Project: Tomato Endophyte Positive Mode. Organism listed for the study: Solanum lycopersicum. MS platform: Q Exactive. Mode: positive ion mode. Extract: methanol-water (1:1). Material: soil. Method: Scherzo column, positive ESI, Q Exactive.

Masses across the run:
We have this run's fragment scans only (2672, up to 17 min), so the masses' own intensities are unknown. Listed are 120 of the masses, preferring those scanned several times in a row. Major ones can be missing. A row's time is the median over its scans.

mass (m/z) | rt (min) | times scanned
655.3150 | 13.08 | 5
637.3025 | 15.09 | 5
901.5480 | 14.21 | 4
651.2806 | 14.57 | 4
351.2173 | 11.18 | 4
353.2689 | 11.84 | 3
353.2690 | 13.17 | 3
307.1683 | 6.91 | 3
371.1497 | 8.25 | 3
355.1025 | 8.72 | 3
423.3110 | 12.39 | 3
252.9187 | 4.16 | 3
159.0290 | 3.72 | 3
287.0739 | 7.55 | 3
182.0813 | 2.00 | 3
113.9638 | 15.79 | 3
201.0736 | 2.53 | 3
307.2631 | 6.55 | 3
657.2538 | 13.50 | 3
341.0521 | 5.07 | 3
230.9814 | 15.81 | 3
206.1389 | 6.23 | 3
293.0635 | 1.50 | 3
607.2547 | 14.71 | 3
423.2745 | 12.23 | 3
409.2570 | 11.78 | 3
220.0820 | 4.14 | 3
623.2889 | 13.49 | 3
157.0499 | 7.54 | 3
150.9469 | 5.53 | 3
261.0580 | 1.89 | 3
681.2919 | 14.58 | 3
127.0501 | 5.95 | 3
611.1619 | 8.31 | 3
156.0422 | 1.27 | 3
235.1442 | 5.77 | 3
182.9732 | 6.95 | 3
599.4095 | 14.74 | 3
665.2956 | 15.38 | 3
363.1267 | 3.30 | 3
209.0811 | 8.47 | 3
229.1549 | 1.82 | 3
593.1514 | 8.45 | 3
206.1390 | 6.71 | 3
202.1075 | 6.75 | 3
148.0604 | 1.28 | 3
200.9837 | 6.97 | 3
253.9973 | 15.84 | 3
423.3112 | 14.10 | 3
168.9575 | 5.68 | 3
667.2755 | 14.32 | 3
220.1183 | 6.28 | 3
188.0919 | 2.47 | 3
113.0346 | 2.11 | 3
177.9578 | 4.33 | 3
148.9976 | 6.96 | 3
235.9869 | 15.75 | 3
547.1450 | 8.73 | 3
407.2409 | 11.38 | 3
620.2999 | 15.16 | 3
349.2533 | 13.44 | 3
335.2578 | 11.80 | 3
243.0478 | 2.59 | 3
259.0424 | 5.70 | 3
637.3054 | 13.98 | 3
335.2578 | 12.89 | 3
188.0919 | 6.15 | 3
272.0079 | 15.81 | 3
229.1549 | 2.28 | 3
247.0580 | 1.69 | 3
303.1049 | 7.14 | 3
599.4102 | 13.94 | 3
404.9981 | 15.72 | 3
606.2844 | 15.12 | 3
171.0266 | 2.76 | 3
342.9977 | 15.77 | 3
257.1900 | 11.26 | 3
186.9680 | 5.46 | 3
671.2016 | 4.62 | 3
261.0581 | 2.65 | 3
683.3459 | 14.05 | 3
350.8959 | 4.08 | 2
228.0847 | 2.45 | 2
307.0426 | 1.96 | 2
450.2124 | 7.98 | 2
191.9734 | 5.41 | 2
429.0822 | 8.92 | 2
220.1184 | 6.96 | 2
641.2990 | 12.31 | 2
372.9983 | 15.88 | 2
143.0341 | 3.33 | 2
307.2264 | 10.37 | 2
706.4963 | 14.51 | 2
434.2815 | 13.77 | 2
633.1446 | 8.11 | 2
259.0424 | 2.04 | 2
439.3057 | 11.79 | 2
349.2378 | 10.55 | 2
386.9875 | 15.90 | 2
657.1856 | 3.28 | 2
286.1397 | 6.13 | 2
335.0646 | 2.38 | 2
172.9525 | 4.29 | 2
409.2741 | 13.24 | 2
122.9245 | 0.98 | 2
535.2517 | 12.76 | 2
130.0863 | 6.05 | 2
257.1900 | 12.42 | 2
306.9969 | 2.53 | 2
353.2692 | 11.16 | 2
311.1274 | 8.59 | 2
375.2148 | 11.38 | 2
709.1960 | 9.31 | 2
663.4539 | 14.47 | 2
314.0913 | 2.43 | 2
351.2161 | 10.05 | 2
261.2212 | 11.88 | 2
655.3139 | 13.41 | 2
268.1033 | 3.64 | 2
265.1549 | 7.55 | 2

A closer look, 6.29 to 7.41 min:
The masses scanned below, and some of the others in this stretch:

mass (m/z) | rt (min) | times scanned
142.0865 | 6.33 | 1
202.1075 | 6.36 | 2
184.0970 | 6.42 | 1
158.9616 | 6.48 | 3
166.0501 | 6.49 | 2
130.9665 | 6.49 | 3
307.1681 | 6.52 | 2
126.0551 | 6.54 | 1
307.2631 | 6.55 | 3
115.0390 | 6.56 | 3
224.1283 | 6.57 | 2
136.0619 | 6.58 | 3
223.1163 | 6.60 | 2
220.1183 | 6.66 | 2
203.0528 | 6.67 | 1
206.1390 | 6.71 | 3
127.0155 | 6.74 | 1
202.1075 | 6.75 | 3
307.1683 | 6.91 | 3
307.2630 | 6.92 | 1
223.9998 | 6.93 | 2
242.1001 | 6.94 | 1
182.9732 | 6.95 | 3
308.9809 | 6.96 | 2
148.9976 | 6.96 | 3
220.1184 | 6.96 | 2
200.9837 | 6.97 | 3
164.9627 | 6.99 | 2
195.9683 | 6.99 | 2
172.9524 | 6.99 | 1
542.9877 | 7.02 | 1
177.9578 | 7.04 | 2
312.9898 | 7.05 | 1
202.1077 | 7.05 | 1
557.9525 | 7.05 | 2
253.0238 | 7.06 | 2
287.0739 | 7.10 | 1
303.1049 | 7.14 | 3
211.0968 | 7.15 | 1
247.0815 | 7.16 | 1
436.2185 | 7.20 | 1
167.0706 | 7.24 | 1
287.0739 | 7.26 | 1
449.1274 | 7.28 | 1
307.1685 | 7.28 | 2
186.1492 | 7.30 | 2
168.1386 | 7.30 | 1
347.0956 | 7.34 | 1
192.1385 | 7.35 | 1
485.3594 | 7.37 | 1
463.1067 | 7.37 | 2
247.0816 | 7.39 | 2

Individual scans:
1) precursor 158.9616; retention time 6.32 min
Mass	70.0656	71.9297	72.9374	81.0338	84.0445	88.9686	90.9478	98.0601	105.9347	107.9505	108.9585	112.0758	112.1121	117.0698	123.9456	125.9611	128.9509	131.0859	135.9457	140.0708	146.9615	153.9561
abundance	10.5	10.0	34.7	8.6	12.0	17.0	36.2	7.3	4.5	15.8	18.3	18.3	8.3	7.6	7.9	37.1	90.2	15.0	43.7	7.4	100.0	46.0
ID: Reads as salt cluster ion.

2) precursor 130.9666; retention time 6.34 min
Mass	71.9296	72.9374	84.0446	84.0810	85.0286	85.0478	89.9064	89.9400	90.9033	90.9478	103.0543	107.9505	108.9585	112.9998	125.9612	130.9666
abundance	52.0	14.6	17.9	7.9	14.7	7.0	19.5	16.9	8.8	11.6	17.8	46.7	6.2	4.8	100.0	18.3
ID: Reads as inorganic or metal-containing ion.

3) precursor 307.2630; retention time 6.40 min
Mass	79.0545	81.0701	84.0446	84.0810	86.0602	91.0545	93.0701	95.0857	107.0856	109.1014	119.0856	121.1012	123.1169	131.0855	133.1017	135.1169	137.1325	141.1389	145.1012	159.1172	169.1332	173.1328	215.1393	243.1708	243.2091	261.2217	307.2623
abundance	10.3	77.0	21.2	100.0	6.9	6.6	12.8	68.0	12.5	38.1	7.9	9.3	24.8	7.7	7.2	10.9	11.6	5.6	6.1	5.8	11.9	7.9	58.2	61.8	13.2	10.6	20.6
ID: Precursor loses C2H6O to 261.2217. Low-mass fragments fit 137.1325 C10H17+, 135.1169 C10H15+, 133.1017 C10H13+, 123.1169 C9H15+, 121.1012 C9H13+, 119.0856 C9H11+, 109.1014 C8H13+, 107.0856 C8H11+, 95.0857 C7H11+, 93.0701 C7H9+, 91.0545 C7H7+, 86.0602 C4H8NO+, 84.0810 C5H10N+, 84.0446 C4H6NO+, 81.0701 C6H9+, 79.0545 C6H7+. Possible markers: 84.0810 (lysine or pipecolate immonium), 84.0446 (glutamate or glutamine fragment). Formula: undetermined. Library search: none.

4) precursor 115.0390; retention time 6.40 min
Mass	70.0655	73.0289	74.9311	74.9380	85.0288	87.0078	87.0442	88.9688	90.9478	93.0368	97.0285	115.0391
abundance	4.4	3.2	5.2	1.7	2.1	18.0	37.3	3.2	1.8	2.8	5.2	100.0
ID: Precursor loses H2O to 97.0285, CO to 87.0442, C2H4 to 87.0078. Low-mass fragments fit 97.0285 C5H5O2+, 87.0442 C4H7O2+, 87.0078 C3H3O3+, 85.0288 C4H5O2+, 73.0289 C3H5O2+. Formula: undetermined. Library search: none.

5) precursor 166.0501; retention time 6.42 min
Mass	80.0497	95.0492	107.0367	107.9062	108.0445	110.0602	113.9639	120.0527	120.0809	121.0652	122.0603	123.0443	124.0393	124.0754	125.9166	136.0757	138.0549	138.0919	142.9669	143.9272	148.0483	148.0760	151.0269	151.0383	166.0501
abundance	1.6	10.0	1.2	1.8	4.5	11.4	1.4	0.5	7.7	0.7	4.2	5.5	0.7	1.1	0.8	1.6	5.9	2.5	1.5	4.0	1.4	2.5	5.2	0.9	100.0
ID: Ion C8H8NO3+, likely [M+H]+ of C8H7NO3; structure open.
Candidates for C8H7NO3 [M+H]+, with the chance of each: Coixol, COc1ccc2nc(O)oc2c1 (0.45) | 5-methoxy-3H-1,3-benzoxazol-2-one, COc1ccc2oc(=O)[nH]c2c1 (0.11) | something else (0.44)
Annotated peaks: 166.0501 C8H8NO3+ (precursor) | 151.0269 C7H5NO3+• | 138.0549 C7H8NO2+ (CO lost) | 124.0393 C6H6NO2+ (C2H2O lost) | 123.0443 C7H7O2+ (HNCO lost) | 122.0603 C7H8NO+ (CO2 lost) | 110.0602 C6H8NO+ (C2O2 lost) | 108.0445 C6H6NO+ (C2H2O2 lost) | 107.0367 C6H5NO+• | 95.0492 C6H7O+ (C2HNO2 lost) | 80.0497 C5H6N+ (C3H2O3 lost)

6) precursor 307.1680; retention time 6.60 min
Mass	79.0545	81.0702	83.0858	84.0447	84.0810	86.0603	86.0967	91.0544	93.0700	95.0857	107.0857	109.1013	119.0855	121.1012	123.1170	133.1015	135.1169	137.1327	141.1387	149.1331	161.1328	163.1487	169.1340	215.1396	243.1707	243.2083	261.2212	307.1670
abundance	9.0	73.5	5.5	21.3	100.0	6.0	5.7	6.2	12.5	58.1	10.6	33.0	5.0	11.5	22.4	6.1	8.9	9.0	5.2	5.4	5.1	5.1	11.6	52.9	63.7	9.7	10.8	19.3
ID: Low-mass fragments fit 169.1340 C9H17N2O+, 163.1487 C12H19+, 161.1328 C12H17+, 149.1331 C11H17+, 141.1387 C8H17N2+, 137.1327 C10H17+, 135.1169 C10H15+, 133.1015 C10H13+, 123.1170 C9H15+, 121.1012 C9H13+, 109.1013 C8H13+, 107.0857 C8H11+, 95.0857 C7H11+, 93.0700 C7H9+, 91.0544 C7H7+, 86.0967 C5H12N+, 86.0603 C4H8NO+, 84.0810 C5H10N+, 84.0447 C4H6NO+, 83.0858 C6H11+, 81.0702 C6H9+, 79.0545 C6H7+. Possible markers: 84.0810 (lysine or pipecolate immonium), 84.0447 (glutamate or glutamine fragment). Candidate ion formulas, none certain: C13H27N2O4S+ 0.19. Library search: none.

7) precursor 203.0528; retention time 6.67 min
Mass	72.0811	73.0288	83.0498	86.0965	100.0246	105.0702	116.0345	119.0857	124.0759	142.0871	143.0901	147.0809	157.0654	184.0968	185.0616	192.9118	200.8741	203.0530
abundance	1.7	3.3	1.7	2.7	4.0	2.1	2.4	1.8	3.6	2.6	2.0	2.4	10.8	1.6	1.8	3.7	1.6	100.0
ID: Low-mass fragments fit 105.0702 C8H9+, 73.0288 C3H5O2+. Formula: undetermined. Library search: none.

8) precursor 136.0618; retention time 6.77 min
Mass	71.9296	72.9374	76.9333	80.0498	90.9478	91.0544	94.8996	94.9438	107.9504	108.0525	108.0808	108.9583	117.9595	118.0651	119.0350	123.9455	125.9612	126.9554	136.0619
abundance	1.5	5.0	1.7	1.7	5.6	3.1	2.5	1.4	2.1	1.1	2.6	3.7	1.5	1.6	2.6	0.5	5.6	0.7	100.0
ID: Ion formula probably C5H6N5+.

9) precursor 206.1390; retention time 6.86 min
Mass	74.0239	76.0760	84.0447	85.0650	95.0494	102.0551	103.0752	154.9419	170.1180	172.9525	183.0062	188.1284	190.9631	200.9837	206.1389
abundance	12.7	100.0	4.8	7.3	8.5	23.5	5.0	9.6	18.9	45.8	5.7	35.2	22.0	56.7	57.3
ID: [M+H]+ of C9H19NO4; best candidate, uncertain: Dexpanthenol, CC(C)(CO)C(O)C(=O)NCCCO. Likely class: Fatty Acyls.
Candidates for C9H19NO4 [M+H]+, with the chance of each: Dexpanthenol, CC(C)(CO)C(O)C(=O)NCCCO (0.58) | something else (0.42)
Annotated peaks: 206.1389 C9H20NO4+ (precursor) | 188.1284 C9H18NO3+ (H2O lost) | 170.1180 C9H16NO2+ (2 H2O lost) | 103.0752 C5H11O2+ | 102.0551 C4H8NO2+ | 95.0494 C6H7O+ | 85.0650 C5H9O+ | 84.0447 C4H6NO+ | 76.0760 C3H10NO+ | 74.0239 C2H4NO2+

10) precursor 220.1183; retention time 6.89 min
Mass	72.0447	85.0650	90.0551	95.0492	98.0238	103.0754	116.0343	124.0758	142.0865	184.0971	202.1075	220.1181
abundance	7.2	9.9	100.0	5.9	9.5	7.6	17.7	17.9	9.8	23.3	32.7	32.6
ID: Putatively pantothenic acid (C9H17NO5, [M+H]+): CC(C)(CO)C(O)C(=O)NCCC(=O)O.
Annotated peaks: 220.1181 C9H18NO5+ (precursor) | 202.1075 C9H16NO4+ (H2O lost) | 184.0971 C9H14NO3+ (2 H2O lost) | 142.0865 C7H12NO2+ (C2H6O3 lost) | 124.0758 C7H10NO+ | 116.0343 C4H6NO3+ from *C(=O)NCCC(=O)O | 103.0754 C5H11O2+ from *C(O)C(C)(C)CO | 98.0238 C4H4NO2+ | 95.0492 C6H7O+ | 90.0551 C3H8NO2+ | 85.0650 C5H9O+ | 72.0447 C3H6NO+

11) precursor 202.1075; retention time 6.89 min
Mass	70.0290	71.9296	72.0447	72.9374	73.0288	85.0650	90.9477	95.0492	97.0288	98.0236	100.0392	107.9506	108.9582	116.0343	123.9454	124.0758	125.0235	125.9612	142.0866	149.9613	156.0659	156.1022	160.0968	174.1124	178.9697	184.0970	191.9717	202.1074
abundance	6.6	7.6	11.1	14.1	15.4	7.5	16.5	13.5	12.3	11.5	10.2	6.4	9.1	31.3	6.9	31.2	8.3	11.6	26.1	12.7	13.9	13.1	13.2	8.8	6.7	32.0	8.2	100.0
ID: Composition C9H16NO4+; not identified further.
Annotated peaks: 202.1074 C9H16NO4+ (precursor) | 184.0970 C9H14NO3+ (H2O lost) | 174.1124 C8H16NO3+ (CO lost) | 160.0968 C7H14NO3+ (C2H2O lost) | 156.1022 C8H14NO2+ (CH2O2 lost) | 156.0659 C7H10NO3+ (C2H6O lost) | 142.0866 C7H12NO2+ (C2H4O2 lost) | 125.0235 C6H5O3+ | 124.0758 C7H10NO+ (C2H6O3 lost) | 116.0343 C4H6NO3+ (C5H10O lost) | 100.0392 C4H6NO2+ | 98.0236 C4H4NO2+ | 97.0288 C5H5O2+ | 95.0492 C6H7O+ | 85.0650 C5H9O+ | 73.0288 C3H5O2+ | 72.0447 C3H6NO+ | 70.0290 C3H4NO+

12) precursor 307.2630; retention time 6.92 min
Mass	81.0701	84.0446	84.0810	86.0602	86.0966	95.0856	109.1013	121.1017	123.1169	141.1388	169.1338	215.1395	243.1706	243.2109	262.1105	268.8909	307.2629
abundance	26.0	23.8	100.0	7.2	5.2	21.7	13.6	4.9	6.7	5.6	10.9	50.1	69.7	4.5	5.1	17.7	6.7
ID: Low-mass fragments fit 123.1169 C9H15+, 109.1013 C8H13+, 95.0856 C7H11+, 86.0966 C5H12N+, 86.0602 C4H8NO+, 84.0810 C5H10N+, 84.0446 C4H6NO+, 81.0701 C6H9+. Possible markers: 84.0810 (lysine or pipecolate immonium), 84.0446 (glutamate or glutamine fragment). Formula: undetermined. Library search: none.

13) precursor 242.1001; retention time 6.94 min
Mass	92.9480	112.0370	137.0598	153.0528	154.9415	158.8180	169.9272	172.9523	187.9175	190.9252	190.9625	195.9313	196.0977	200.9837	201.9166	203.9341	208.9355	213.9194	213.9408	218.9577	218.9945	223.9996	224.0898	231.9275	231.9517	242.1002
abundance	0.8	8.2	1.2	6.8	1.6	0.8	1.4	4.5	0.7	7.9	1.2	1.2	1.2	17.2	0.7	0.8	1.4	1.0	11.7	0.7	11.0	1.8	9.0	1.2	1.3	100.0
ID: Appears at about the same time as scan 10, and together they fit one molecule, C9H17NO5, as [M+H]+ there and [M+Na]+ here. That would make the ion C9H17NNaO5+.

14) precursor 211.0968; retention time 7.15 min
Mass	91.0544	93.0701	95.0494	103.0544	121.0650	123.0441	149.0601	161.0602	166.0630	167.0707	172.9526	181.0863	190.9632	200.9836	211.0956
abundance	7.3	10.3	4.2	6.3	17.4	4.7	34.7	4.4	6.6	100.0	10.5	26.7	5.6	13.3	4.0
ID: Composition C11H15O4+; not identified further.
Annotated peaks: 211.0956 C11H15O4+ (precursor) | 181.0863 C10H13O3+ (CH2O lost) | 167.0707 C9H11O3+ (C2H4O lost) | 161.0602 C10H9O2+ | 149.0601 C9H9O2+ (C2H6O2 lost) | 123.0441 C7H7O2+ (C4H8O2 lost) | 121.0650 C8H9O+ (C3H6O3 lost) | 103.0544 C8H7+ | 95.0494 C6H7O+ | 93.0701 C7H9+ | 91.0544 C7H7+

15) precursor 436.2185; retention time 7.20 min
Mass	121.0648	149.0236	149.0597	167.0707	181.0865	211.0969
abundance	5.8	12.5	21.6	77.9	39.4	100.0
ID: Level 4: C19H30O10 | [M+NH4]+.
Annotated peaks: 211.0969 C11H15O4+ | 181.0865 C10H13O3+ | 167.0707 C9H11O3+ | 149.0597 C9H9O2+ | 149.0236 C8H5O3+ | 121.0648 C8H9O+

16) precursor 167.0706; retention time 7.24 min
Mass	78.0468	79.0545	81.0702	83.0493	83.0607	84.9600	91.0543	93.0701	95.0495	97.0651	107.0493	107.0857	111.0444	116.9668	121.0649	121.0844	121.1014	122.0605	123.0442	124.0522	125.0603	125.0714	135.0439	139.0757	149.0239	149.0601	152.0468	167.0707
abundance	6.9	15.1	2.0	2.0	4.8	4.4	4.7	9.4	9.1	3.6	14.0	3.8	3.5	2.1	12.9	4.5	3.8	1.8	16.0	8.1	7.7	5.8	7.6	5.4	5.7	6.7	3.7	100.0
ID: Composition C9H11O3+; not identified further.
Annotated peaks: 167.0707 C9H11O3+ (precursor) | 152.0468 C8H8O3+• | 149.0601 C9H9O2+ (H2O lost) | 139.0757 C8H11O2+ (CO lost) | 135.0439 C8H7O2+ (CH4O lost) | 125.0603 C7H9O2+ (C2H2O lost) | 124.0522 C7H8O2+• | 123.0442 C7H7O2+ (C2H4O lost) | 121.0649 C8H9O+ (CH2O2 lost) | 111.0444 C6H7O2+ (C3H4O lost) | 107.0493 C7H7O+ (C2H4O2 lost) | 97.0651 C6H9O+ (C3H2O2 lost) | 95.0495 C6H7O+ (C3H4O2 lost) | 93.0701 C7H9+ (C2H2O3 lost) | 91.0543 C7H7+ (C2H4O3 lost) | 83.0493 C5H7O+ (C4H4O2 lost) | 81.0702 C6H9+ (C3H2O3 lost) | 79.0545 C6H7+ (C3H4O3 lost) | 78.0468 C6H6+•

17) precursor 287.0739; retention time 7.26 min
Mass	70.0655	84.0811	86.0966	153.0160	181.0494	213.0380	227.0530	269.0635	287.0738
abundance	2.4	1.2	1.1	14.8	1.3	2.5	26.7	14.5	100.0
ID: Ion C10H16NaO8+, likely [M+Na]+ of C10H16O8; structure open.
Annotated peaks: 287.0738 C10H16NaO8+ (precursor) | 269.0635 C10H14NaO7+ (H2O lost) | 227.0530 C8H12NaO6+ (C2H4O2 lost) | 213.0380 C7H10NaO6+ (C3H6O2 lost) | 181.0494 C9H9O4+ | 153.0160 C5H6NaO4+

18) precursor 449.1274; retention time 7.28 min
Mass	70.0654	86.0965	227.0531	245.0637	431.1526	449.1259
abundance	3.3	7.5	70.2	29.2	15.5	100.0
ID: Low-mass fragments fit 86.0965 C5H12N+. Candidate ion formulas, none certain: C23H21N4O4S+ 0.16. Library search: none.

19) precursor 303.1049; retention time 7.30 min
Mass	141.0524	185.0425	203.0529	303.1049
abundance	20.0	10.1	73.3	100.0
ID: Ion C11H20NaO8+, likely [M+Na]+ of C11H20O8; structure open.
Annotated peaks: 303.1049 C11H20NaO8+ (precursor) | 203.0529 C6H12NaO6+ | 185.0425 C6H10NaO5+ | 141.0524 C5H10NaO3+

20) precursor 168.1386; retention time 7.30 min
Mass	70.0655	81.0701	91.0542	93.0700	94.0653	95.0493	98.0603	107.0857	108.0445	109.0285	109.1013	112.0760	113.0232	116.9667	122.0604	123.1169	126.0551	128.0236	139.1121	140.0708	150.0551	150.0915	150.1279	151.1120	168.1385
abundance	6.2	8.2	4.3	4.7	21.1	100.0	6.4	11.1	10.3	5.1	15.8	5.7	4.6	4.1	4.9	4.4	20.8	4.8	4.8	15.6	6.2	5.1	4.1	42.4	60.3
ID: Composition C10H18NO+; not identified further.
Annotated peaks: 168.1385 C10H18NO+ (precursor) | 151.1120 C10H15O+ (NH3 lost) | 150.1279 C10H16N+ (H2O lost) | 139.1121 C9H15O+ (CH3N lost) | 123.1169 C9H15+ (CH3NO lost) | 112.0760 C6H10NO+ (C4H8 lost) | 109.1013 C8H13+ (C2H5NO lost) | 107.0857 C8H11+ (C2H7NO lost) | 98.0603 C5H8NO+ (C5H10 lost) | 95.0493 C6H7O+ (C4H11N lost) | 94.0653 C6H8N+ (C4H10O lost) | 93.0700 C7H9+ (C3H9NO lost) | 91.0542 C7H7+ | 81.0701 C6H9+ (C4H9NO lost) | 70.0655 C4H8N+ (C6H10O lost)

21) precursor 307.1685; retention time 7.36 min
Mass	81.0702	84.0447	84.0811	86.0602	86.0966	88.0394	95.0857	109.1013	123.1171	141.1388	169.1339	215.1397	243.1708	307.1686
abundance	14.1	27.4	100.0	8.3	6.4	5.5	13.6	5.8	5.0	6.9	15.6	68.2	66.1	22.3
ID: Candidate ion formulas, none certain: C13H27N2O4S+ 0.54. The first would be C13H26N2O4S as [M+H]+. If C13H27N2O4S+: assigned product ions: 243.1708 C12H23N2O3+, 215.1397 C10H19N2O3+, 169.1339 C9H17N2O+, 141.1388 C8H17N2+, 123.1171 C9H15+, 109.1013 C8H13+, 95.0857 C7H11+, 88.0394 C3H6NO2+, 86.0966 C5H12N+, 86.0602 C4H8NO+, 84.0811 C5H10N+, 84.0447 C4H6NO+, 81.0702 C6H9+. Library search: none.

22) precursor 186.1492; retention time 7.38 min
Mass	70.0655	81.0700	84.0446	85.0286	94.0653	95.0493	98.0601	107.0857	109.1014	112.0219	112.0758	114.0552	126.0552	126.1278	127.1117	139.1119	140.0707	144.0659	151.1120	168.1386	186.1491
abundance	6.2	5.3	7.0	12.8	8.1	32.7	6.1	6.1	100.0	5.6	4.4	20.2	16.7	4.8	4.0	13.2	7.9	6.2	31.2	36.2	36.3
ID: Composition C10H20NO2+; not identified further.
Annotated peaks: 186.1491 C10H20NO2+ (precursor) | 168.1386 C10H18NO+ (H2O lost) | 151.1120 C10H15O+ (H2O + NH3 lost) | 139.1119 C9H15O+ (CH5NO lost) | 127.1117 C8H15O+ (C2H5NO lost) | 126.1278 C8H16N+ (C2H4O2 lost) | 114.0552 C5H8NO2+ (C5H12 lost) | 112.0758 C6H10NO+ (C4H10O lost) | 109.1014 C8H13+ (C2H7NO2 lost) | 107.0857 C8H11+ | 98.0601 C5H8NO+ (C5H12O lost) | 95.0493 C6H7O+ | 94.0653 C6H8N+ | 85.0286 C4H5O2+ | 84.0446 C4H6NO+ | 81.0700 C6H9+ | 70.0655 C4H8N+

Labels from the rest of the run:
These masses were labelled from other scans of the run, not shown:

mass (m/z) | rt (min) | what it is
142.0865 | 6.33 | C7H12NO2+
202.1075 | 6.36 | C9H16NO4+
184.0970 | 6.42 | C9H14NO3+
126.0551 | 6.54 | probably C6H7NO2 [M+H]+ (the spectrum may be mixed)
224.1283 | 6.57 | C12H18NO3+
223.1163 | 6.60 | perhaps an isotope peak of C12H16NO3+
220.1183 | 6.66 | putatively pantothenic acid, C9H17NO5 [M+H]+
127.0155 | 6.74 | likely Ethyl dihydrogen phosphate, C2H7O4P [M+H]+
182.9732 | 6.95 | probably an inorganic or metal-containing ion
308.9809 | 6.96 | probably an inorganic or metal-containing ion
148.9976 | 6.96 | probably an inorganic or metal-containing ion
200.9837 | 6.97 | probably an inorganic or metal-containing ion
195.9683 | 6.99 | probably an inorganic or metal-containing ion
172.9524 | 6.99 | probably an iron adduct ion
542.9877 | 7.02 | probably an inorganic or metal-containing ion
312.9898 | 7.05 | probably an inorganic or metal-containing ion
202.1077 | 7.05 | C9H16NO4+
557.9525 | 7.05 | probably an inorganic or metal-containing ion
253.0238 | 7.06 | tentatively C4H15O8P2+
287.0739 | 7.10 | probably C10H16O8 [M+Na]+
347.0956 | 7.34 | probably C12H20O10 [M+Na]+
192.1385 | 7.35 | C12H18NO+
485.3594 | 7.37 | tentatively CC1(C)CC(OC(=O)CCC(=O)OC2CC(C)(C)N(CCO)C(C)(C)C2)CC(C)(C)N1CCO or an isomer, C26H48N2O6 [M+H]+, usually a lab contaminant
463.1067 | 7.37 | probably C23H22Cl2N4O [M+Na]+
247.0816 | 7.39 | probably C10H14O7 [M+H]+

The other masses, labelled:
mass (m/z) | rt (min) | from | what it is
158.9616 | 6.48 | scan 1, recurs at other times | probably a salt cluster ion (perhaps background, or a peak's tail)
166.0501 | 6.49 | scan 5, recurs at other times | probably C8H7NO3 [M+H]+ (perhaps background, or a peak's tail)
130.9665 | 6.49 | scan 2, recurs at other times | probably an inorganic or metal-containing ion (perhaps background, or a peak's tail)
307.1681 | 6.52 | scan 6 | unlabelled
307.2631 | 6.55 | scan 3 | unlabelled
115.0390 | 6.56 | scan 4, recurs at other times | unlabelled (perhaps background, or a peak's tail)
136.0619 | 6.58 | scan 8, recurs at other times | tentatively C5H6N5+ (perhaps background, or a peak's tail)
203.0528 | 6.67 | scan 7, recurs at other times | unlabelled (perhaps background, or a peak's tail)
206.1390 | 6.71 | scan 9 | tentatively Dexpanthenol, C9H19NO4 [M+H]+
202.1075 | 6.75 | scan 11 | C9H16NO4+
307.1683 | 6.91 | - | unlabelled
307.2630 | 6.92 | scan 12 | unlabelled
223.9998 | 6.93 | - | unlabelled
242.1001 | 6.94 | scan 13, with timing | probably [M+Na]+ of the molecule that gives 220.1184 (putatively pantothenic acid)
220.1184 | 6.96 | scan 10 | putatively pantothenic acid, C9H17NO5 [M+H]+
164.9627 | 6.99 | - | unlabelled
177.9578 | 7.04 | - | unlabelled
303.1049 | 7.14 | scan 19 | probably C11H20O8 [M+Na]+
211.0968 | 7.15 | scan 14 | C11H15O4+
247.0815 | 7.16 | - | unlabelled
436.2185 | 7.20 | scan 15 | probably C19H30O10 [M+NH4]+
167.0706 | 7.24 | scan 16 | C9H11O3+
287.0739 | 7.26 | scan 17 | probably C10H16O8 [M+Na]+
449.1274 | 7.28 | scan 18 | unlabelled
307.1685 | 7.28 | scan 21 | unlabelled
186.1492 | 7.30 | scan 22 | C10H20NO2+
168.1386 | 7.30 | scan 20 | C10H18NO+

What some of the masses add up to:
- At 6.96 min, 2 masses probably come from one molecule, putatively pantothenic acid (C9H17NO5): 220.1184 [M+H]+ and 242.1001 [M+Na]+.